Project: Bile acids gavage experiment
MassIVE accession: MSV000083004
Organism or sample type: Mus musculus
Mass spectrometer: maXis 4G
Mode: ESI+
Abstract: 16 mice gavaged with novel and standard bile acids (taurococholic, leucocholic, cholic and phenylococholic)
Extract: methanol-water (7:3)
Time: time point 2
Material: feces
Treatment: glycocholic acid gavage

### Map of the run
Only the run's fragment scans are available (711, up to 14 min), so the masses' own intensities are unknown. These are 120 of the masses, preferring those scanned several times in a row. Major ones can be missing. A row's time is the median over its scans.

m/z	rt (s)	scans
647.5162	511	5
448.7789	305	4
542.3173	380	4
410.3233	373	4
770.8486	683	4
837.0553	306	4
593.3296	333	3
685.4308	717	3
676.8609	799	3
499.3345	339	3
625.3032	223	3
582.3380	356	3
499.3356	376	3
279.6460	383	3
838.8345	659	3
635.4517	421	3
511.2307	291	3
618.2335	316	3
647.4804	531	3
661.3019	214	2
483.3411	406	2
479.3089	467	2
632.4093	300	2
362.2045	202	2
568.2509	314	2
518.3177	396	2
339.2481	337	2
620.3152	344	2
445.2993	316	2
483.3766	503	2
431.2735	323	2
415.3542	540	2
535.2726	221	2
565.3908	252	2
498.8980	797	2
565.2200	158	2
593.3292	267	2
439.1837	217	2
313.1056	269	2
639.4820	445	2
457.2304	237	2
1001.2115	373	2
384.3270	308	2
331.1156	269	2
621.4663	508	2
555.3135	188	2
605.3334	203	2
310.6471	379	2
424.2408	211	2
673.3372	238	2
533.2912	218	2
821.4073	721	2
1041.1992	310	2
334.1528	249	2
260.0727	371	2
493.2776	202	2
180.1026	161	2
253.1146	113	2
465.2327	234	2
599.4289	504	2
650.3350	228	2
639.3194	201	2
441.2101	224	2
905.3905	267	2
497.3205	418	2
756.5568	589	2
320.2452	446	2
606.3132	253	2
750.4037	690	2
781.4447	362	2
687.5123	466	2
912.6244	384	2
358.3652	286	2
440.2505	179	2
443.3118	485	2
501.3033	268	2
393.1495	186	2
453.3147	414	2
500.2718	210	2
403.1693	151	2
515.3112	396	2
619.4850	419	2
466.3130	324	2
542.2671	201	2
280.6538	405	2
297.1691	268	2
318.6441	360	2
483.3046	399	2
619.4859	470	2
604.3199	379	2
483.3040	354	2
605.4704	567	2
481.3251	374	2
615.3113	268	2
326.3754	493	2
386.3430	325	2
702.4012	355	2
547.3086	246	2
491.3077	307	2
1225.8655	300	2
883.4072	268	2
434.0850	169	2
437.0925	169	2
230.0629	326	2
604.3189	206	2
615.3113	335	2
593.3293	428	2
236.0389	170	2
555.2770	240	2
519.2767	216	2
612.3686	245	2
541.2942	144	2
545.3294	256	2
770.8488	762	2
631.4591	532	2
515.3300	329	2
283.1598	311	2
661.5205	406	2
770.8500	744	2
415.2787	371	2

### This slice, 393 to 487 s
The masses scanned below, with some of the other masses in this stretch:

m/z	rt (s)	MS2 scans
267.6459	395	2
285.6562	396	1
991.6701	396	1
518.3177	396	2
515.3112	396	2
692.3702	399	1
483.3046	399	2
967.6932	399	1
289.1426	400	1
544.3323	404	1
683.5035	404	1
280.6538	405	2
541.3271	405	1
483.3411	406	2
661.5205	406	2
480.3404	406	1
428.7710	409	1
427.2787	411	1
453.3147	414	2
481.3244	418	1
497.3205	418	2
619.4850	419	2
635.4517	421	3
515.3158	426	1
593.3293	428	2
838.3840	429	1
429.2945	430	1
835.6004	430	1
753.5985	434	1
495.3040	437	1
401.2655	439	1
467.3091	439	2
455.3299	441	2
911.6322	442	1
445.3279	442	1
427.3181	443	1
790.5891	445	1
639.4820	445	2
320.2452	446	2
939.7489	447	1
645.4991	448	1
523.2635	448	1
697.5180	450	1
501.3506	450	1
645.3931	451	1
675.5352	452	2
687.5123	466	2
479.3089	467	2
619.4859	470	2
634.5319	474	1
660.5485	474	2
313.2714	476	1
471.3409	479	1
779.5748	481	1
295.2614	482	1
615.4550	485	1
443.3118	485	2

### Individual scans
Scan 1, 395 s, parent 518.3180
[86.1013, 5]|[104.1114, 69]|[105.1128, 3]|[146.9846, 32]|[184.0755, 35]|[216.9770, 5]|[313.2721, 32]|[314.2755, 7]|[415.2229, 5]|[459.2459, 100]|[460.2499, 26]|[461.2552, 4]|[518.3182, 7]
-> Lipid LPC 16:0 (C24H50NO7P, [M+Na]+); chains and positions are not fixed.
Peak assignments: 146.9846 C4H4O4P+ | 184.0755 C12H10NO+ | 313.2721 C19H37O3+ | 415.2229 C19H37NaO6P+ | 459.2459 C21H41NaO7P+ loss of C3H9N | 518.3182 C24H50NNaO7P+ precursor

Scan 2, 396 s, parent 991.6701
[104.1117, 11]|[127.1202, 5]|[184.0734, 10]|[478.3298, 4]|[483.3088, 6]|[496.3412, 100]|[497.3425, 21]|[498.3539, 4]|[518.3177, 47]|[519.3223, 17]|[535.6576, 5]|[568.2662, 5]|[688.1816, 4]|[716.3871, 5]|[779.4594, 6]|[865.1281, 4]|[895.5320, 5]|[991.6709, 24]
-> Elutes with scan 1, and the two masses fit one molecule, C24H50NO7P, as [M+Na]+ there and [2M+H]+ here. That would make the ion C48H101N2O14P2+.
Peak assignments: 184.0734 C5H15NO4P+ | 568.2662 C21H48NO12P2+ | 779.4594 C34H73N2O13P2+ | 991.6709 C48H101N2O14P2+ precursor

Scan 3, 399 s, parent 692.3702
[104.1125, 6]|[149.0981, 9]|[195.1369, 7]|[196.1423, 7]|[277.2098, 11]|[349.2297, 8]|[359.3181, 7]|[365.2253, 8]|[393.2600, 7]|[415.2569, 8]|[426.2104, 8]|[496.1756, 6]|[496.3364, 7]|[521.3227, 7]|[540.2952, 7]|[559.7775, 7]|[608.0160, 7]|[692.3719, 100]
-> Best formula C40H46FN7O3 as [M+H]+; not identified further.
Peak assignments: 149.0981 C7H14FO2+ | 196.1423 C8H16N6+• | 277.2098 C17H26FN2+ | 415.2569 C28H32FN2+ | 496.1756 C28H23FN5O3+ | 692.3719 C40H47FN7O3+ precursor

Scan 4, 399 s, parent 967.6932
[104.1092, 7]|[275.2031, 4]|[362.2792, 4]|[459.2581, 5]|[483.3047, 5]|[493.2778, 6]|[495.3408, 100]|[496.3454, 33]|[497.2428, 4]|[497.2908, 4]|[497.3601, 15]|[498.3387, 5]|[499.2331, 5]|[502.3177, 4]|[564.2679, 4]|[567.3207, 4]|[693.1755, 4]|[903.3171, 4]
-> Ion formula C60H96NaO8+; adduct and structure open. A better scan would help confirm this.

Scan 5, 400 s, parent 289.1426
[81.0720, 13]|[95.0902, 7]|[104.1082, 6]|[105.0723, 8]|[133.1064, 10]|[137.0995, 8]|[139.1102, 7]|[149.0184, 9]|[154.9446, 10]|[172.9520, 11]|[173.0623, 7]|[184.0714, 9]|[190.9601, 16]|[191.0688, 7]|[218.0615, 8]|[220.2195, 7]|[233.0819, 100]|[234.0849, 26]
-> Best ion formula, uncertain: C17H21O4+.
Peak assignments: 233.0819 C13H13O4+ loss of C4H8

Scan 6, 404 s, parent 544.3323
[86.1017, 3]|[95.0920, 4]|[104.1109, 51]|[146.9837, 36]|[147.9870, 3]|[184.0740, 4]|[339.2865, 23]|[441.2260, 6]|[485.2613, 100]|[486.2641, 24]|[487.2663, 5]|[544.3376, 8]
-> C26H52NNaO7P+; most likely C26H52NO7P as [M+Na]+. No structure assigned. Likely class: Glycerophospholipids.
Peak assignments: 146.9837 C4H4O4P+ | 339.2865 C19H40NaO3+ | 485.2613 C23H43NaO7P+ loss of C3H9N | 544.3376 C26H52NNaO7P+ precursor

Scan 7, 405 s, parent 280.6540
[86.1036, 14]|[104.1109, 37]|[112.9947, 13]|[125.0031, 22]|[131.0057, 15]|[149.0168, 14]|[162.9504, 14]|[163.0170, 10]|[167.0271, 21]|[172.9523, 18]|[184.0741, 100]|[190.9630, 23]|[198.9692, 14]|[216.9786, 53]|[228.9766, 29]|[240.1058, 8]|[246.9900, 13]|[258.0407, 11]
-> Likely inorganic or metal-containing ion. A better scan would help confirm this.

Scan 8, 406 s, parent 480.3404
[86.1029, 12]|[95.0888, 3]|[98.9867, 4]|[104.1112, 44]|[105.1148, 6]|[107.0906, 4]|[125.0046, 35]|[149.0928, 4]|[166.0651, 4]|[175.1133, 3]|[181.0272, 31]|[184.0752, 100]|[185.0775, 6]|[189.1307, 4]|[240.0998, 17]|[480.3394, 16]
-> Ion formula C24H51NO6P+; adduct and structure open. A better scan would help confirm this.

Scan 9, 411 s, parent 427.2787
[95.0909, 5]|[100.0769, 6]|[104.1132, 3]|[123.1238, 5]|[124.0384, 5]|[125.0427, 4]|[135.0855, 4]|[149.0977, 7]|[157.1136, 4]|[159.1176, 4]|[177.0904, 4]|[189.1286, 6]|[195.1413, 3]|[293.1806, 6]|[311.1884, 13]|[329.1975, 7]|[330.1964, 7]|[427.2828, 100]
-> Ion formula C25H40NaO4+; adduct and structure open. This ion alone may not settle the call.

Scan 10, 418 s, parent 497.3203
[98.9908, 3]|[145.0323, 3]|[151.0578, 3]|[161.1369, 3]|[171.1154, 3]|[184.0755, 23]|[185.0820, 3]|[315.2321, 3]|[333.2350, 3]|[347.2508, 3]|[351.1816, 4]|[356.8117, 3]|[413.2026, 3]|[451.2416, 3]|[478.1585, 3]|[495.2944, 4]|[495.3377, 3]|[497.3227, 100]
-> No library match. No formula scored well.

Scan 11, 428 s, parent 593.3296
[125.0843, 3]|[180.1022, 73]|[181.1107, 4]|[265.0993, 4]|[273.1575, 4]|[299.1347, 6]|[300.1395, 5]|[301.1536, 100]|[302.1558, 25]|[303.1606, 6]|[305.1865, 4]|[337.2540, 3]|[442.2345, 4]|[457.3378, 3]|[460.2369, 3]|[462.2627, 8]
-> C33H45N4O6+; most likely C33H44N4O6 as [M+H]+. No structure assigned. Likely class: Tetrapyrroles and derivatives.
Peak assignments: 180.1022 C10H14NO2+ | 299.1347 C12H19N4O5+ | 300.1395 C21H18NO+ | 301.1536 C17H21N2O3+ | 305.1865 C17H25N2O3+
Ranked candidates for C33H44N4O6 [M+H]+: Urobilinogen, CCC1=C(C)C(Cc2[nH]c(Cc3[nH]c(CC4NC(=O)C(C)=C4CC)c(C)c3CCC(=O)O)c(CCC(=O)O)c2C)NC1=O: 0.45 | not listed: 0.55

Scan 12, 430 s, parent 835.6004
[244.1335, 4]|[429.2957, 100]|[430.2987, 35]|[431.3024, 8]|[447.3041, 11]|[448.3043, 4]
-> Best ion formula, uncertain: C50H84NaO8+. Likely class: Steroids and steroid derivatives.
Peak assignments: 429.2957 C25H42NaO4+

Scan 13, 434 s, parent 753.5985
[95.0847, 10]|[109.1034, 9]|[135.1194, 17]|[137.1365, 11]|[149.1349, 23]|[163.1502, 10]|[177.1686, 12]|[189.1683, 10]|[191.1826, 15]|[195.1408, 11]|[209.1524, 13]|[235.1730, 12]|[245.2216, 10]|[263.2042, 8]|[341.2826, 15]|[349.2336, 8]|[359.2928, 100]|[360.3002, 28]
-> Ion formula C48H81O6+; adduct and structure open. A better scan would help confirm this.
Peak assignments: 95.0847 C7H11+ | 209.1524 C13H21O2+ | 341.2826 C24H37O+ | 359.2928 C24H39O2+ | 360.3002 C24H40O2+•

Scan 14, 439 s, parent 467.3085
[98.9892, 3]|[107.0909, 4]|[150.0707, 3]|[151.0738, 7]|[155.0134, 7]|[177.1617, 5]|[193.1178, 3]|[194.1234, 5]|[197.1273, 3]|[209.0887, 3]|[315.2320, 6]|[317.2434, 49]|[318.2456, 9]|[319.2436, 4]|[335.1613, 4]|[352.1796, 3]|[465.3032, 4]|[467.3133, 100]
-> Best ion formula, uncertain: C23H48O7P+. A better scan would help confirm this.

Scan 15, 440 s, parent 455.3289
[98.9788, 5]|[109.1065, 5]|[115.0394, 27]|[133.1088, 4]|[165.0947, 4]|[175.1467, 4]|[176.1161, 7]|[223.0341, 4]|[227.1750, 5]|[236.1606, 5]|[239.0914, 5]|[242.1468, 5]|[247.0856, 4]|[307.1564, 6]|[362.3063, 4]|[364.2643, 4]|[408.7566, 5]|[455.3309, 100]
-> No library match. No formula scored well. Small ions: 115.0394 C5H7O3+.

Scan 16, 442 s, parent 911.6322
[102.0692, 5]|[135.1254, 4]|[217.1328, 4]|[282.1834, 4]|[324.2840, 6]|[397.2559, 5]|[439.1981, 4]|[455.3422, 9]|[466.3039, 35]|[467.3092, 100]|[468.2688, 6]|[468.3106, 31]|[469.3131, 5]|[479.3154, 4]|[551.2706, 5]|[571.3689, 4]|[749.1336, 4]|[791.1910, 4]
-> Ion formula C56H88NaO8+; adduct and structure open. This ion alone may not settle the call.

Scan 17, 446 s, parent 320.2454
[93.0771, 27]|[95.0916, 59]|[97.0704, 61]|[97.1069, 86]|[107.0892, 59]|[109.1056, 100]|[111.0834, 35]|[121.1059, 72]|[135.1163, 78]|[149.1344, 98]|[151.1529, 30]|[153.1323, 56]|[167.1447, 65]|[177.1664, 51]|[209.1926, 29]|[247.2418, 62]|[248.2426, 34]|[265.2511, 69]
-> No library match. No formula scored well.

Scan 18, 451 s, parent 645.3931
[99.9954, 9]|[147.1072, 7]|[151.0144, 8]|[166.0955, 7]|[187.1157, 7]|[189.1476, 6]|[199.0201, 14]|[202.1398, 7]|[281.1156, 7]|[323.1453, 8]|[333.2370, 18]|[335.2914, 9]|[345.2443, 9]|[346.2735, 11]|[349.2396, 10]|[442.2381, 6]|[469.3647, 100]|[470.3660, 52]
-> Best ion formula, uncertain: C35H58NaO9+.
Peak assignments: 189.1476 C10H21O3+ | 335.2914 C20H40NaO2+ | 345.2443 C22H33O3+ | 349.2396 C21H33O4+ | 469.3647 C29H50NaO3+

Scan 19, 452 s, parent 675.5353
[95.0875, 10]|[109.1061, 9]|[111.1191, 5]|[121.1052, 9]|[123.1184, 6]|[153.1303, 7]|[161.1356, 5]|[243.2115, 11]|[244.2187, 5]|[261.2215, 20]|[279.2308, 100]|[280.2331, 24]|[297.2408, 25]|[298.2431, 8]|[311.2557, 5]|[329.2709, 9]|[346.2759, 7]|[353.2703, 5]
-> Tentatively the lipid SM 32:1;O2 (C37H75N2O6P, [M+H]+). A better scan would help confirm this.
Peak assignments: 243.2115 C18H27+ | 261.2215 C18H29O+ | 279.2308 C18H31O2+ | 297.2408 C18H33O3+ | 346.2759 C22H36NO2+

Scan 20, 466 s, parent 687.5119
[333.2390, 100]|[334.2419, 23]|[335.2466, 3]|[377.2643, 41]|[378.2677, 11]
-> Best ion formula, uncertain: C38H75N2O4S2+. This ion alone may not settle the call.

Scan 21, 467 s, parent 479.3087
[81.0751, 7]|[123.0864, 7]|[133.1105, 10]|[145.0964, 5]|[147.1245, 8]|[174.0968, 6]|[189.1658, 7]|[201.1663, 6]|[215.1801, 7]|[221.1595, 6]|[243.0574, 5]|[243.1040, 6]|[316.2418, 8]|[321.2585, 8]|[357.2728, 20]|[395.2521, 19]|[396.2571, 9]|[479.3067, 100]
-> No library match. No formula scored well. Small ions: 147.1245 C5H15N4O+, 145.0964 C6H13N2O2+.

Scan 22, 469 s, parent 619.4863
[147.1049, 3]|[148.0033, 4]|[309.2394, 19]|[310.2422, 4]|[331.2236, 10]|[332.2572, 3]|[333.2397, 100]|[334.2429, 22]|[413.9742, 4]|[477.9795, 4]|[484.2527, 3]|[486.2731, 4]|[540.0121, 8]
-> Best ion formula, uncertain: C36H68NaO6+. A better scan would help confirm this.
Peak assignments: 309.2394 C17H34NaO3+ | 331.2236 C19H32NaO3+ | 333.2397 C19H34NaO3+

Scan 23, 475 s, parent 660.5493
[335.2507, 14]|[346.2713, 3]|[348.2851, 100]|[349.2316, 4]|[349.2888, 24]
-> Best ion formula, uncertain: C41H74NO5+.

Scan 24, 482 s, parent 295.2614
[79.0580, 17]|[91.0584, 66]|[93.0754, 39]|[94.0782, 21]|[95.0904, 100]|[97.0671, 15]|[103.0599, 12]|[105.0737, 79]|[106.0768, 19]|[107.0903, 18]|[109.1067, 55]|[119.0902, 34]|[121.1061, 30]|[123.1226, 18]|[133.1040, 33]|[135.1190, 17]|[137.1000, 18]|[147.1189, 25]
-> Ion formula C19H35O2+; adduct and structure open. Much of the strong signal is not assigned to this ion.

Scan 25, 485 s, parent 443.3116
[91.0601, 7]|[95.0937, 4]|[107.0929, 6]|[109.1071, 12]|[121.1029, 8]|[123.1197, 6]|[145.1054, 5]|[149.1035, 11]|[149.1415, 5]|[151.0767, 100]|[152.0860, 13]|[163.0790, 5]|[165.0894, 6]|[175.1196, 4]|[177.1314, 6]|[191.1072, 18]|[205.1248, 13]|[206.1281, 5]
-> Best ion formula, uncertain: C28H43O4+. Likely class: Prenol lipids.
Peak assignments: 151.0767 C9H11O2+ | 191.1072 C12H15O2+
Ranked candidates for C28H42O4 [M+H]+: CC(=CCCC1(C)CCc2c(C)c(O)cc(C)c2O1)CCC=C(C)CCCC(C)C(=O)O: 0.14 | Maesol, COc1cc(CCCCCCCCCCCCc2cc(O)c(C)c(OC)c2)cc(O)c1C: 0.05 | not listed: 0.81

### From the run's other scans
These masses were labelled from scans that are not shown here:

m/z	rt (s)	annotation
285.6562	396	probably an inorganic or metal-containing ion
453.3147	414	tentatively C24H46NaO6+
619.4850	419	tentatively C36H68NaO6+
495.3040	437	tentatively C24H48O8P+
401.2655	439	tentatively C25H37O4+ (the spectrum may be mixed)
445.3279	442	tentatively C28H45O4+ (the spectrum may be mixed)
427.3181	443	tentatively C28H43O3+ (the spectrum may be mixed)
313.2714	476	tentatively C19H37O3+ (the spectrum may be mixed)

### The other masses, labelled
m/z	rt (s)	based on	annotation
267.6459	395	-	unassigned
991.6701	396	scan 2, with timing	probably [2M+H]+ of the molecule that gives 518.3177 (LPC 16:0)
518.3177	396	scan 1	LPC 16:0, C24H50NO7P [M+Na]+
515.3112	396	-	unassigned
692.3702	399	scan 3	probably C40H46FN7O3 [M+H]+
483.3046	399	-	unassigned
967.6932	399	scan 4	probably C60H96NaO8+
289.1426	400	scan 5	tentatively C17H21O4+
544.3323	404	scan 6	probably C26H52NO7P [M+Na]+
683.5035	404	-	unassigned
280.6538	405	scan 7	probably an inorganic or metal-containing ion
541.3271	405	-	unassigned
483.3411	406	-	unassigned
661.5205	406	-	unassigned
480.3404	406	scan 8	probably C24H51NO6P+
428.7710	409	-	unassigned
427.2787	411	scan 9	probably C25H40NaO4+
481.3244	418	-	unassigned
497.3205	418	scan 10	unassigned
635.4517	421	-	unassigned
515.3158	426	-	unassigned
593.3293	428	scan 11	probably C33H44N4O6 [M+H]+
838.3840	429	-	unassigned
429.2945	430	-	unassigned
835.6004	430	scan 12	tentatively C50H84NaO8+
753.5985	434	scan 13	probably C48H81O6+
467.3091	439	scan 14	tentatively C23H48O7P+
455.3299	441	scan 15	unassigned
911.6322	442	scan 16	probably C56H88NaO8+
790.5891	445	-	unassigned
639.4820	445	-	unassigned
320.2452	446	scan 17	unassigned
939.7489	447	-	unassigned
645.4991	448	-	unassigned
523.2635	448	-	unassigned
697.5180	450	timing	probably [M+Na]+ of the molecule that gives 675.5352 (tentatively SM 32:1;O2)
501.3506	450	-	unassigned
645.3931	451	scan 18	tentatively C35H58NaO9+
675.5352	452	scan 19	tentatively SM 32:1;O2, C37H75N2O6P [M+H]+
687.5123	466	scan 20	tentatively C38H75N2O4S2+
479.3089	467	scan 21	unassigned
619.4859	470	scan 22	tentatively C36H68NaO6+
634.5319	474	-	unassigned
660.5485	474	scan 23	tentatively C41H74NO5+
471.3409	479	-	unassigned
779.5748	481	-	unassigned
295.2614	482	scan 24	probably C19H35O2+ (the spectrum may be mixed)
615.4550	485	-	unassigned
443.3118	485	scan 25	tentatively C28H43O4+

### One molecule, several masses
- At 396 s, 2 masses probably come from one molecule, LPC 16:0 (C24H50NO7P): 518.3177 [M+Na]+ and 991.6701 [2M+H]+.
- At 452 s, 2 masses probably come from one molecule, tentatively SM 32:1;O2 (C37H75N2O6P): 675.5352 [M+H]+ and 697.5180 [M+Na]+.